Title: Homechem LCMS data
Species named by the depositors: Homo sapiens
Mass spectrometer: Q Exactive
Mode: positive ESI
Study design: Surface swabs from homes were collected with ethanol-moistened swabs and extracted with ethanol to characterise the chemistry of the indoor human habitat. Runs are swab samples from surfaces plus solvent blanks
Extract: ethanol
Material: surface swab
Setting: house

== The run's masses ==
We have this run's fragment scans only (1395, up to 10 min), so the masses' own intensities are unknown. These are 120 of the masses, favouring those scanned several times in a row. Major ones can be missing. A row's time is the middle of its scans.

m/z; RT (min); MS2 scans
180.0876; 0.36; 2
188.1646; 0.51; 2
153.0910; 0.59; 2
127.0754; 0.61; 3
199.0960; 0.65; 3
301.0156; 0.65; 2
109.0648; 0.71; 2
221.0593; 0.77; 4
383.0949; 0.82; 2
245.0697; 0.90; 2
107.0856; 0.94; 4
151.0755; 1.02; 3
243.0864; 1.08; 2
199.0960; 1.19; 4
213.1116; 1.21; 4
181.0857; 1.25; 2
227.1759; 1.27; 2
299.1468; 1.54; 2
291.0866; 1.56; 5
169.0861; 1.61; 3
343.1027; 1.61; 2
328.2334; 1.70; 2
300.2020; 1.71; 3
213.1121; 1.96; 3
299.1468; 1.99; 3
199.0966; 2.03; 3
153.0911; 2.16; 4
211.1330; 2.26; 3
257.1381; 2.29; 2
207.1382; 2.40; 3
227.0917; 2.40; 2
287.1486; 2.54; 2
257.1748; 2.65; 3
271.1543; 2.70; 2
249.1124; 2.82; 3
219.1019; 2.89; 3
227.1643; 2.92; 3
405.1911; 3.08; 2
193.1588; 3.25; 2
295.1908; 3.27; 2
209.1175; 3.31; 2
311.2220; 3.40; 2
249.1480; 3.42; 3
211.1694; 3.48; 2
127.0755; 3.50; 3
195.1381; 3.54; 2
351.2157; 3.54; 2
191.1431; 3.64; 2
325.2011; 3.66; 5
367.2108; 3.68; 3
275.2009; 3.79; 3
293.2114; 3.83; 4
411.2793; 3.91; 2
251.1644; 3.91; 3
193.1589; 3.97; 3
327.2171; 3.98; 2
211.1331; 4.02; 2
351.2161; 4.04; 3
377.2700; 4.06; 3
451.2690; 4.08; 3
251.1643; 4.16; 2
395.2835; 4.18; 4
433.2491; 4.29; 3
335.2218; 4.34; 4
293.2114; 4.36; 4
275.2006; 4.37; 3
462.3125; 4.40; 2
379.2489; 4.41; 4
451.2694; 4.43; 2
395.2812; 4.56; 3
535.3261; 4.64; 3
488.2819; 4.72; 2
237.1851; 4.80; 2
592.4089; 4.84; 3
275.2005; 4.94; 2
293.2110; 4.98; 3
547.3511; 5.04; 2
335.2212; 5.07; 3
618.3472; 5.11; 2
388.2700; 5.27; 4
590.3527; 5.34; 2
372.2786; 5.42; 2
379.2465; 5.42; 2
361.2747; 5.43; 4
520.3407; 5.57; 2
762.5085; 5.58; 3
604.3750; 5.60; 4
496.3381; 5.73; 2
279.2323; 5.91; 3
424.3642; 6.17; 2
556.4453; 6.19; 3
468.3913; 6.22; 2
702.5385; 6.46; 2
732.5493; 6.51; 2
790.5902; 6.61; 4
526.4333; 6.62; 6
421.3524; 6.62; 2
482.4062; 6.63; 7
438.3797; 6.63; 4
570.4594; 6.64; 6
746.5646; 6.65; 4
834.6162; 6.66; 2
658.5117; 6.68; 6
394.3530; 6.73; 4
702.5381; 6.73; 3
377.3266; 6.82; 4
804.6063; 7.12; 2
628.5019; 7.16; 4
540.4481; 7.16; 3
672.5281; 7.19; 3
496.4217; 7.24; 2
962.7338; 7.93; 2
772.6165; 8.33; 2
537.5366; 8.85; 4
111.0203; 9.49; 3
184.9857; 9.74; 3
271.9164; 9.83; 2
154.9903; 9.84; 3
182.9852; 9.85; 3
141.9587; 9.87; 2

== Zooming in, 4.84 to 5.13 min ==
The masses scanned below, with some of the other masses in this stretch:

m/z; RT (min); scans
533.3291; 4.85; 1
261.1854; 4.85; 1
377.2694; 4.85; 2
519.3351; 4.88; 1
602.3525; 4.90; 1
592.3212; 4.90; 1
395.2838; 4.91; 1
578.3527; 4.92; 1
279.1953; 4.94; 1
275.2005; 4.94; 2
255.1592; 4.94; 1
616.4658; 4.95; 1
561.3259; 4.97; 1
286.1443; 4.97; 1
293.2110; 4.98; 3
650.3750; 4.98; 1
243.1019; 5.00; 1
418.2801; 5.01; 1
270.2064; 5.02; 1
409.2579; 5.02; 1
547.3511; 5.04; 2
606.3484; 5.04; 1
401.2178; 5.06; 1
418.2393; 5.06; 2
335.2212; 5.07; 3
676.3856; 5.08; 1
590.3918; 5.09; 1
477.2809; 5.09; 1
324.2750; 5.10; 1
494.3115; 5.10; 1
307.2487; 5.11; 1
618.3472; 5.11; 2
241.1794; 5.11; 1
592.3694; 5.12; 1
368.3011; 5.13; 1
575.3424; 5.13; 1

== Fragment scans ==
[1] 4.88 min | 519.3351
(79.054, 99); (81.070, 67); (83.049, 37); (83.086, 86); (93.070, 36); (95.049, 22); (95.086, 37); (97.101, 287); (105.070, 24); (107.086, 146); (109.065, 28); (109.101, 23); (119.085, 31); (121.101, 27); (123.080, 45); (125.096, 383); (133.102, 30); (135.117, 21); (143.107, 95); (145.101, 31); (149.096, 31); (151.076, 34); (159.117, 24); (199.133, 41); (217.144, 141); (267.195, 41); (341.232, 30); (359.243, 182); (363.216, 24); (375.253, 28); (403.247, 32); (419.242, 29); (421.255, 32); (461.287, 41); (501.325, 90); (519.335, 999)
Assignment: Precursor loses H2O to 501.325. Fragments with one fitting formula: 159.117 C12H15+, 151.076 C9H11O2+, 149.096 C10H13O+, 145.101 C11H13+, 143.107 C8H15O2+, 135.117 C10H15+, 133.102 C10H13+, 125.096 C8H13O+, 123.080 C8H11O+, 121.101 C9H13+, 119.085 C9H11+, 109.101 C8H13+, 109.065 C7H9O+, 107.086 C8H11+, 105.070 C8H9+, 97.101 C7H13+, 95.086 C7H11+, 95.049 C6H7O+, 93.070 C7H9+, 83.086 C6H11+, 83.049 C5H7O+, 81.070 C6H9+, 79.054 C6H7+. Tentative formulas, best first: C27H51O7S+, score 0.49. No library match.

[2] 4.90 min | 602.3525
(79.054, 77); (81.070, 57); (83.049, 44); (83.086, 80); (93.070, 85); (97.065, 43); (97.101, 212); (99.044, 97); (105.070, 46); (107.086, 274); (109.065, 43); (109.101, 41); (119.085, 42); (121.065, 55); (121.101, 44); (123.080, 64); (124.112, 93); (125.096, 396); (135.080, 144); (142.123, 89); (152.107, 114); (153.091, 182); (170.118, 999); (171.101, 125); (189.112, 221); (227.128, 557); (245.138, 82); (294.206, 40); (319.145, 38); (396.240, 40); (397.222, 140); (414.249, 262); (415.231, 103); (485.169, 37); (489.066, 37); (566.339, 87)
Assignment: Tentative composition C30H52NO11+. Estimated probability 0.67.
Peak formulas, by exact mass: 414.249 = C21H36NO7+; 397.222 = C21H33O7+; 294.206 = C17H28NO3+; 245.138 = C12H21O5+; 227.128 = C12H19O4+; 189.112 = C9H17O4+; 171.101 = C9H15O3+; 170.118 = C9H16NO2+; 153.091 = C9H13O2+; 152.107 = C9H14NO+; 142.123 = C8H16NO+; 135.080 = C9H11O+; 125.096 = C8H13O+; 124.112 = C8H14N+; 123.080 = C8H11O+; 121.101 = C9H13+; 121.065 = C8H9O+; 119.085 = C9H11+; 109.101 = C8H13+; 109.065 = C7H9O+; 107.086 = C8H11+; 105.070 = C8H9+; 99.044 = C5H7O2+; 97.101 = C7H13+; 97.065 = C6H9O+; 93.070 = C7H9+; 83.086 = C6H11+; 83.049 = C5H7O+; 81.070 = C6H9+; 79.054 = C6H7+

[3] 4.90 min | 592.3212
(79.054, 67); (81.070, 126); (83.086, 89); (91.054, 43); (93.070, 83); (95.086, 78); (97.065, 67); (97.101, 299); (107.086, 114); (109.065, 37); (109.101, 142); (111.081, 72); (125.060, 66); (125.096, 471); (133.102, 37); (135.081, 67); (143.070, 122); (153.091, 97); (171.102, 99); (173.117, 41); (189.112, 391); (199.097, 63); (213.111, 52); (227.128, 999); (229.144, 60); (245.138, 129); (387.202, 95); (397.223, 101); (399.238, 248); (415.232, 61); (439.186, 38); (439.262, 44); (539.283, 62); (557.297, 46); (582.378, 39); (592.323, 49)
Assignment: Fragments with one fitting formula: 171.102 C9H15O3+, 143.070 C7H11O3+, 135.081 C9H11O+, 125.096 C8H13O+, 125.060 C7H9O2+, 111.081 C7H11O+, 109.101 C8H13+, 107.086 C8H11+, 97.101 C7H13+, 97.065 C6H9O+, 95.086 C7H11+, 93.070 C7H9+, 83.086 C6H11+, 81.070 C6H9+, 79.054 C6H7+. Tentative formulas, best first: C28H47N3NaO9+, score 0.12. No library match.

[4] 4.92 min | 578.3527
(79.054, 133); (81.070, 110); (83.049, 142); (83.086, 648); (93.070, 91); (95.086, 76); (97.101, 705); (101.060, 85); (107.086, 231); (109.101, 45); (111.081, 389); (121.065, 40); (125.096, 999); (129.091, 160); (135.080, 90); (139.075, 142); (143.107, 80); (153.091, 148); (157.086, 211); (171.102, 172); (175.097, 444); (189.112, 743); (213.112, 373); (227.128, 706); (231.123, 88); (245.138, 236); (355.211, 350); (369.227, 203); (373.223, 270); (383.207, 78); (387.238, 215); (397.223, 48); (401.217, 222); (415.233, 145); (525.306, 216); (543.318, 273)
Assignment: Tentative composition C28H52NO11+.
Peak formulas, by exact mass: 543.318 = C28H47O10+ (H2O + NH3 lost); 525.306 = C28H45O9+ (2 H2O + NH3 lost); 415.233 = C21H35O8+; 401.217 = C20H33O8+; 387.238 = C20H35O7+; 373.223 = C19H33O7+; 369.227 = C20H33O6+; 355.211 = C19H31O6+; 245.138 = C12H21O5+; 231.123 = C11H19O5+; 227.128 = C12H19O4+; 213.112 = C11H17O4+; 189.112 = C9H17O4+; 175.097 = C8H15O4+; 171.102 = C9H15O3+; 157.086 = C8H13O3+; 153.091 = C9H13O2+; 143.107 = C8H15O2+; 139.075 = C8H11O2+; 135.080 = C9H11O+; 129.091 = C7H13O2+; 125.096 = C8H13O+; 121.065 = C8H9O+; 111.081 = C7H11O+; 109.101 = C8H13+; 107.086 = C8H11+; 101.060 = C5H9O2+; 97.101 = C7H13+; 95.086 = C7H11+; 93.070 = C7H9+; 83.086 = C6H11+; 83.049 = C5H7O+; 81.070 = C6H9+; 79.054 = C6H7+

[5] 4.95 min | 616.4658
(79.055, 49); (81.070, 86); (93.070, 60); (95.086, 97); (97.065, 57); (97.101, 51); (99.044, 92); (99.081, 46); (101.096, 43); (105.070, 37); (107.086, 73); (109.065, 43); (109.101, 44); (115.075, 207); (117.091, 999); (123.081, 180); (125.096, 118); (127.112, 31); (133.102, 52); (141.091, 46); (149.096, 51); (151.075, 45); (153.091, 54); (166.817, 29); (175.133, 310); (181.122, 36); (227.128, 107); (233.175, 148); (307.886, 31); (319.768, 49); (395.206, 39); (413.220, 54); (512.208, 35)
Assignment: [M+NH4]+ of C30H62O11; best candidate, uncertain: PPG (10), CC(O)COC(C)COC(C)COC(C)COC(C)COC(C)COC(C)COC(C)COC(C)COC(C)CO. Estimated probability 0.68.
Ranked candidates for C30H62O11 [M+NH4]+: PPG (10), CC(O)COC(C)COC(C)COC(C)COC(C)COC(C)COC(C)COC(C)COC(C)COC(C)CO 68%; CC(O)COC(C)COC(C)COC(C)COC(C)COCC(C)OCC(C)OCC(C)OCC(C)OCC(C)O 7%; not listed 25%
Peak formulas, by exact mass: 233.175 = C12H25O4+; 227.128 = C12H19O4+; 175.133 = C9H19O3+; 153.091 = C9H13O2+; 151.075 = C9H11O2+; 149.096 = C10H13O+; 141.091 = C8H13O2+; 133.102 = C10H13+; 125.096 = C8H13O+; 123.081 = C8H11O+; 117.091 = C6H13O2+; 115.075 = C6H11O2+; 109.101 = C8H13+; 109.065 = C7H9O+; 107.086 = C8H11+; 101.096 = C6H13O+; 99.081 = C6H11O+; 99.044 = C5H7O2+; 97.101 = C7H13+; 97.065 = C6H9O+; 95.086 = C7H11+; 93.070 = C7H9+; 81.070 = C6H9+; 79.055 = C6H7+

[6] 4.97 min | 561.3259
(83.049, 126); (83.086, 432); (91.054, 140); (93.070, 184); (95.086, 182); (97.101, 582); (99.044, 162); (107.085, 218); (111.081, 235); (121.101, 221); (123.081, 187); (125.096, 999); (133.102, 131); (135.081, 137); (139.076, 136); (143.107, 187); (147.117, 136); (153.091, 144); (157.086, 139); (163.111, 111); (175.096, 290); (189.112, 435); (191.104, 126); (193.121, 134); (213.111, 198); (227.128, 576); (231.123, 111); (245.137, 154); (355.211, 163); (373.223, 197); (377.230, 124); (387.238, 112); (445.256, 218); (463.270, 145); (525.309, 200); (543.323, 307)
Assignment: Tentative composition C28H49O11+.
Peak formulas, by exact mass: 463.270 = C26H39O7+; 387.238 = C20H35O7+; 373.223 = C19H33O7+; 355.211 = C19H31O6+; 231.123 = C11H19O5+; 227.128 = C12H19O4+; 213.111 = C11H17O4+; 189.112 = C9H17O4+; 175.096 = C8H15O4+; 163.111 = C11H15O+; 157.086 = C8H13O3+; 153.091 = C9H13O2+; 147.117 = C11H15+; 143.107 = C8H15O2+; 139.076 = C8H11O2+; 135.081 = C9H11O+; 133.102 = C10H13+; 125.096 = C8H13O+; 123.081 = C8H11O+; 121.101 = C9H13+; 111.081 = C7H11O+; 107.085 = C8H11+; 99.044 = C5H7O2+; 97.101 = C7H13+; 95.086 = C7H11+; 93.070 = C7H9+; 91.054 = C7H7+; 83.086 = C6H11+; 83.049 = C5H7O+

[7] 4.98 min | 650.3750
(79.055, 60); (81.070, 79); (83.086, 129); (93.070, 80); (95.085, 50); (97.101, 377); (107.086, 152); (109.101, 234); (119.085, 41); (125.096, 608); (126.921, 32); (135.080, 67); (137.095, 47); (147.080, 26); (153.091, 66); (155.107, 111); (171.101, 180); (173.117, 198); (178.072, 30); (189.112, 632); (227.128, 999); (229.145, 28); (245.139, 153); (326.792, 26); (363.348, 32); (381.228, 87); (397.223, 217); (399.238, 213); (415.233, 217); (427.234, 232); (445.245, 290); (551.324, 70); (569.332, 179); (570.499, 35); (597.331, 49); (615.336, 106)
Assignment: Tentative composition C31H56NO13+.
Peak formulas, by exact mass: 615.336 = C31H51O12+ (H2O + NH3 lost); 569.332 = C30H49O10+; 551.324 = C30H47O9+; 445.245 = C22H37O9+; 427.234 = C22H35O8+; 415.233 = C21H35O8+; 399.238 = C21H35O7+; 397.223 = C21H33O7+; 381.228 = C21H33O6+; 245.139 = C12H21O5+; 227.128 = C12H19O4+; 189.112 = C9H17O4+; 173.117 = C9H17O3+; 171.101 = C9H15O3+; 155.107 = C9H15O2+; 153.091 = C9H13O2+; 135.080 = C9H11O+; 125.096 = C8H13O+; 119.085 = C9H11+; 109.101 = C8H13+; 107.086 = C8H11+; 97.101 = C7H13+; 95.085 = C7H11+; 93.070 = C7H9+; 83.086 = C6H11+; 81.070 = C6H9+; 79.055 = C6H7+

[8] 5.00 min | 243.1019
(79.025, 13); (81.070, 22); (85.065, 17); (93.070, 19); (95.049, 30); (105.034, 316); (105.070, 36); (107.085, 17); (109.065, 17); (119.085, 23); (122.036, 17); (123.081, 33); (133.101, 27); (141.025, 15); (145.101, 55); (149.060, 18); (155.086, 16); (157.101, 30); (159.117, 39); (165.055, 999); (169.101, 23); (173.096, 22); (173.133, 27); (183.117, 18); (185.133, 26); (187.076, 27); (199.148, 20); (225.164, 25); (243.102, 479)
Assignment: Ion C15H15O3+, likely [M+H]+ of C15H14O3; structure open. Estimated probability 0.96.
Peak formulas, by exact mass: 243.102 = C15H15O3+ precursor; 165.055 = C9H9O3+ (C6H6 lost); 145.101 = C11H13+ (C4H2O3 lost); 105.034 = C7H5O+

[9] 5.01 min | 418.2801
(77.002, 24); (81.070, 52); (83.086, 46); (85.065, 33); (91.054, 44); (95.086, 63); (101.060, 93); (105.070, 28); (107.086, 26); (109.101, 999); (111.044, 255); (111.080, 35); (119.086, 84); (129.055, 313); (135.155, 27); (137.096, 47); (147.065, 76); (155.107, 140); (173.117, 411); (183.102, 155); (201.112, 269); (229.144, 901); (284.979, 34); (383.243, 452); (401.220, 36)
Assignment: Tentative composition C21H40NO7+. Estimated probability 0.56.
Peak formulas, by exact mass: 383.243 = C21H35O6+ (H2O + NH3 lost); 229.144 = C12H21O4+; 201.112 = C10H17O4+; 183.102 = C10H15O3+; 173.117 = C9H17O3+; 155.107 = C9H15O2+; 147.065 = C6H11O4+; 137.096 = C9H13O+; 129.055 = C6H9O3+; 119.086 = C9H11+; 111.044 = C6H7O2+; 109.101 = C8H13+; 101.060 = C5H9O2+; 95.086 = C7H11+; 91.054 = C7H7+; 83.086 = C6H11+; 81.070 = C6H9+

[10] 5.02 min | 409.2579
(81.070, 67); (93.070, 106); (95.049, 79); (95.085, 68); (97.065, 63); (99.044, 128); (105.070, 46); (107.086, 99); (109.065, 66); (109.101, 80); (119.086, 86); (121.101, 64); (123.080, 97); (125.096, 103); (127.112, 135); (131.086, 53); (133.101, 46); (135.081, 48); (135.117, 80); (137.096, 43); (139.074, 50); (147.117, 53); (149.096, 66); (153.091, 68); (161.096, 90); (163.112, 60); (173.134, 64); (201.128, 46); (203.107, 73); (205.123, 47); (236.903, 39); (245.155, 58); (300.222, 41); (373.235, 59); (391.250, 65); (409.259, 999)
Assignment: Tentative composition C23H37O6+. A better scan would help confirm this. Estimated probability 0.87.
Peak formulas, by exact mass: 409.259 = C23H37O6+ precursor; 205.123 = C13H17O2+; 203.107 = C13H15O2+; 201.128 = C14H17O+; 173.134 = C13H17+; 163.112 = C11H15O+; 161.096 = C11H13O+; 153.091 = C9H13O2+; 149.096 = C10H13O+; 147.117 = C11H15+; 137.096 = C9H13O+; 135.117 = C10H15+; 135.081 = C9H11O+; 133.101 = C10H13+; 131.086 = C10H11+; 127.112 = C8H15O+; 125.096 = C8H13O+; 123.080 = C8H11O+; 121.101 = C9H13+; 119.086 = C9H11+; 109.101 = C8H13+; 109.065 = C7H9O+; 107.086 = C8H11+; 105.070 = C8H9+; 99.044 = C5H7O2+; 97.065 = C6H9O+; 95.085 = C7H11+; 95.049 = C6H7O+; 93.070 = C7H9+; 81.070 = C6H9+

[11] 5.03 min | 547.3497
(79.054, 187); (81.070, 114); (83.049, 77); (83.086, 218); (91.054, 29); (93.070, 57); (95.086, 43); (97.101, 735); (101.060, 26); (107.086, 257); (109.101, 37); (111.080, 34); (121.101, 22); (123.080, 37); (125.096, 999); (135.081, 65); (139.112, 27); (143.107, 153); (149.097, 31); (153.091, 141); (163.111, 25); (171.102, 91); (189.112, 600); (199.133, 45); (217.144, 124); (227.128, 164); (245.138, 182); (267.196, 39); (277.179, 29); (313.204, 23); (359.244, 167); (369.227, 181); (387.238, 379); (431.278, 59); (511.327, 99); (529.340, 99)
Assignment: Ion C28H51O10+, likely [M+H]+ of C28H50O10; structure open. Estimated probability 0.83.
Peak formulas, by exact mass: 511.327 = C28H47O8+ (2 H2O lost); 431.278 = C26H39O5+; 387.238 = C20H35O7+; 369.227 = C20H33O6+; 359.244 = C19H35O6+; 245.138 = C12H21O5+; 227.128 = C12H19O4+; 217.144 = C11H21O4+; 199.133 = C11H19O3+; 189.112 = C9H17O4+; 171.102 = C9H15O3+; 153.091 = C9H13O2+; 143.107 = C8H15O2+; 135.081 = C9H11O+; 125.096 = C8H13O+; 107.086 = C8H11+; 97.101 = C7H13+; 95.086 = C7H11+; 93.070 = C7H9+; 83.086 = C6H11+; 83.049 = C5H7O+; 81.070 = C6H9+; 79.054 = C6H7+

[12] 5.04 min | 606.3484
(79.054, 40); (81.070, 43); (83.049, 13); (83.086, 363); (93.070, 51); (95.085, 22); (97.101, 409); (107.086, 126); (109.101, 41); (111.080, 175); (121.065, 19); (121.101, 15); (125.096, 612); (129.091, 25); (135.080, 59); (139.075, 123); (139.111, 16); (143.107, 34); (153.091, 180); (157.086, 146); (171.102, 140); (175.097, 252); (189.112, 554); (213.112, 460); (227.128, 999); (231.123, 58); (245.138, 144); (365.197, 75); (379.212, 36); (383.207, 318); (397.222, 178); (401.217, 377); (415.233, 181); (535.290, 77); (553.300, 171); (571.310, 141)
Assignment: Tentative composition C29H52NO12+.
Peak formulas, by exact mass: 571.310 = C29H47O11+ (H2O + NH3 lost); 553.300 = C29H45O10+ (2 H2O + NH3 lost); 535.290 = C29H43O9+; 415.233 = C21H35O8+; 401.217 = C20H33O8+; 397.222 = C21H33O7+; 383.207 = C20H31O7+; 245.138 = C12H21O5+; 231.123 = C11H19O5+; 227.128 = C12H19O4+; 213.112 = C11H17O4+; 189.112 = C9H17O4+; 175.097 = C8H15O4+; 171.102 = C9H15O3+; 157.086 = C8H13O3+; 153.091 = C9H13O2+; 139.075 = C8H11O2+; 135.080 = C9H11O+; 125.096 = C8H13O+; 111.080 = C7H11O+; 109.101 = C8H13+; 107.086 = C8H11+; 97.101 = C7H13+; 93.070 = C7H9+; 83.086 = C6H11+; 81.070 = C6H9+

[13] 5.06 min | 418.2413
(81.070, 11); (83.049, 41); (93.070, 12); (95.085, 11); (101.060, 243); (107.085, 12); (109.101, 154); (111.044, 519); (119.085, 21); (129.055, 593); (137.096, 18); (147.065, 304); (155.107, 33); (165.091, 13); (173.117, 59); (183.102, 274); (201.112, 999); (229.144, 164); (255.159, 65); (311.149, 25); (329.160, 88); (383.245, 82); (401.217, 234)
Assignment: Fragments with one fitting formula: 173.117 C9H17O3+, 147.065 C6H11O4+, 129.055 C6H9O3+, 111.044 C6H7O2+, 109.101 C8H13+, 101.060 C5H9O2+. Tentative formulas, best first: C18H37NNaO8+, score 0.42. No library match.

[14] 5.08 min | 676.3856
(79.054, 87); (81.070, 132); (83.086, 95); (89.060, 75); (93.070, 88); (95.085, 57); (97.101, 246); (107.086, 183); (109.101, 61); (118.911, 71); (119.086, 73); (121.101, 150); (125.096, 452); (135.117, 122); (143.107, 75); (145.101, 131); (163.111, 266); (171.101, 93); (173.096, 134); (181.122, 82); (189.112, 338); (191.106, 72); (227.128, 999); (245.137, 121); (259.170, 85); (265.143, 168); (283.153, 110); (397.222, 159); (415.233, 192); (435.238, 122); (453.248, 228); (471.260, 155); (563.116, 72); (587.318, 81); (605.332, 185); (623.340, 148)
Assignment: Fragments with one fitting formula: 171.101 C9H15O3+, 163.111 C11H15O+, 143.107 C8H15O2+, 135.117 C10H15+, 125.096 C8H13O+, 121.101 C9H13+, 119.086 C9H11+, 109.101 C8H13+, 107.086 C8H11+, 97.101 C7H13+, 95.085 C7H11+, 93.070 C7H9+, 89.060 C4H9O2+, 83.086 C6H11+, 81.070 C6H9+, 79.054 C6H7+. No formula scored well. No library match.

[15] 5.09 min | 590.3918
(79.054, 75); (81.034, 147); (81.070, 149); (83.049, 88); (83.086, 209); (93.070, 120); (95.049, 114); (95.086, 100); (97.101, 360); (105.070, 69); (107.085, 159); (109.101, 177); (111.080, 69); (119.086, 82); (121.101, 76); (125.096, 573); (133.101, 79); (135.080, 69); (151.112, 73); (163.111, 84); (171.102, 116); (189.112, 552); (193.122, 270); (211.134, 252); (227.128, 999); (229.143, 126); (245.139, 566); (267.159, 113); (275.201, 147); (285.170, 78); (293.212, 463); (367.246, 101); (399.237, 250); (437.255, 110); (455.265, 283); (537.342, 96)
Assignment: Fragments with one fitting formula: 171.102 C9H15O3+, 151.112 C10H15O+, 135.080 C9H11O+, 133.101 C10H13+, 125.096 C8H13O+, 121.101 C9H13+, 119.086 C9H11+, 111.080 C7H11O+, 109.101 C8H13+, 107.085 C8H11+, 105.070 C8H9+, 97.101 C7H13+, 95.086 C7H11+, 95.049 C6H7O+, 93.070 C7H9+, 83.086 C6H11+, 83.049 C5H7O+, 81.070 C6H9+, 81.034 C5H5O+, 79.054 C6H7+. Tentative formulas, best first: C30H56NO10+, score 0.28. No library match.

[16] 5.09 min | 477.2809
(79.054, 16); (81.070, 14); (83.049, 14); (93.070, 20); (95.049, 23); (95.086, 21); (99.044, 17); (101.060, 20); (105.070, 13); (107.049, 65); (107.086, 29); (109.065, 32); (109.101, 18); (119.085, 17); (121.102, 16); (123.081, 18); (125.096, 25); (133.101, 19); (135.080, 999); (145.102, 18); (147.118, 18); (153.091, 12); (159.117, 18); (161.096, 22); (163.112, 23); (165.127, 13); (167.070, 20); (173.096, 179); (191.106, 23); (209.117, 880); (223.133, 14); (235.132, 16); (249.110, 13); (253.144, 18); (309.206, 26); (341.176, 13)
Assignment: Fragments with one fitting formula: 135.080 C9H11O+, 107.049 C7H7O+. No formula scored well. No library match.

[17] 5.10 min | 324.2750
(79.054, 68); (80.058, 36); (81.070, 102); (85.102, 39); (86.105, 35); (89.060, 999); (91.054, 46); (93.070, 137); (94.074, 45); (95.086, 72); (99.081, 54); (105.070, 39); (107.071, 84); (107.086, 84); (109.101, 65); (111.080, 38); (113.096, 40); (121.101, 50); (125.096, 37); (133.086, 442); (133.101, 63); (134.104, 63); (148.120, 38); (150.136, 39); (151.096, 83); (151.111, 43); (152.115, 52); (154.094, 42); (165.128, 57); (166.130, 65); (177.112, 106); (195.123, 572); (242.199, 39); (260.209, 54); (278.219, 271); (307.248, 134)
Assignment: [M+NH4]+ of C16H34O5; best candidate, uncertain: CCCCCCCCOCCOCCOCCOCCO. Estimated probability 0.58.
Ranked candidates for C16H34O5 [M+NH4]+: CCCCCCCCOCCOCCOCCOCCO 58%; not listed 42%
Peak formulas, by exact mass: 307.248 = C16H35O5+ (NH3 lost); 195.123 = C8H19O5+; 177.112 = C8H17O4+; 165.128 = C11H17O+; 151.111 = C10H15O+; 151.096 = C6H15O4+; 133.101 = C10H13+; 133.086 = C6H13O3+; 121.101 = C9H13+; 109.101 = C8H13+; 107.086 = C8H11+; 107.071 = C4H11O3+; 99.081 = C6H11O+; 95.086 = C7H11+; 93.070 = C7H9+; 91.054 = C7H7+; 89.060 = C4H9O2+; 81.070 = C6H9+; 79.054 = C6H7+

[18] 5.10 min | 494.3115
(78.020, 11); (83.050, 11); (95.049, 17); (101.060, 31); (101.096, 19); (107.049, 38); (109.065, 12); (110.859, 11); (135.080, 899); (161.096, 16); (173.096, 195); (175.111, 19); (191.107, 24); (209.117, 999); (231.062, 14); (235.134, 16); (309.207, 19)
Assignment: Ion formula C27H44NO7+; adduct and structure open. Estimated probability 1.00. Class: Benzene and substituted derivatives.
Peak formulas, by exact mass: 209.117 = C12H17O3+; 173.096 = C12H13O+; 135.080 = C9H11O+

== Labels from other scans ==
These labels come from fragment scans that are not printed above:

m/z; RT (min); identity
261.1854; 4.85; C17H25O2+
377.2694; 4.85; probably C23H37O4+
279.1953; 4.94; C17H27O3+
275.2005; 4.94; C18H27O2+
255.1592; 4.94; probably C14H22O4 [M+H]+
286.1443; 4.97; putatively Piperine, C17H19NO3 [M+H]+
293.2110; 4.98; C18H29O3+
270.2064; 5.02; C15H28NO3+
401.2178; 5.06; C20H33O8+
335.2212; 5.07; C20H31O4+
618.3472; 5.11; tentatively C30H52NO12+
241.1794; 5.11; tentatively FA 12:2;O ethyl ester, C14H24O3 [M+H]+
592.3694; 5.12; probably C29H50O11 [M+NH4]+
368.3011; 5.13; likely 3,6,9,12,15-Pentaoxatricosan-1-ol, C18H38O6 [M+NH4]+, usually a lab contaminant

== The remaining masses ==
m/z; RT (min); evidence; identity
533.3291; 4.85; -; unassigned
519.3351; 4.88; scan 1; unassigned
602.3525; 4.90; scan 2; tentatively C30H52NO11+
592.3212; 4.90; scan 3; unassigned
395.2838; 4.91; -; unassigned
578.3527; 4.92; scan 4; tentatively C28H52NO11+
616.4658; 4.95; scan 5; tentatively PPG (10), C30H62O11 [M+NH4]+, usually a lab contaminant
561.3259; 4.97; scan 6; tentatively C28H49O11+
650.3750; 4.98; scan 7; tentatively C31H56NO13+
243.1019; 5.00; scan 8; probably C15H14O3 [M+H]+
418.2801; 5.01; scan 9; tentatively C21H40NO7+
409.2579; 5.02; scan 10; tentatively C23H37O6+
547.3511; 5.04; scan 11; probably C28H50O10 [M+H]+
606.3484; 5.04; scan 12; tentatively C29H52NO12+
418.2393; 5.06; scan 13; unassigned
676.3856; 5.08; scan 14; unassigned
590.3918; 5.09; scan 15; unassigned
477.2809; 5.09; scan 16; unassigned
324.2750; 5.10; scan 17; tentatively CCCCCCCCOCCOCCOCCOCCO, C16H34O5 [M+NH4]+, usually a lab contaminant
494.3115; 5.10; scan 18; C27H44NO7+
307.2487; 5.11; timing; probably [M+H]+ of the molecule that gives 324.2750 (tentatively CCCCCCCCOCCOCCOCCOCCO), usually a lab contaminant
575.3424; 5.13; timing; probably [M+H]+ of the molecule that gives 592.3694 (C29H50O11)

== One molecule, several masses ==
- At 5.10 min, 2 masses probably come from one molecule, tentatively CCCCCCCCOCCOCCOCCOCCO (C16H34O5), usually a lab contaminant: 324.2750 [M+NH4]+ and 307.2487 [M+H]+.
- At 5.12 min, 2 masses probably come from one molecule, C29H50O11: 592.3694 [M+NH4]+ and 575.3424 [M+H]+.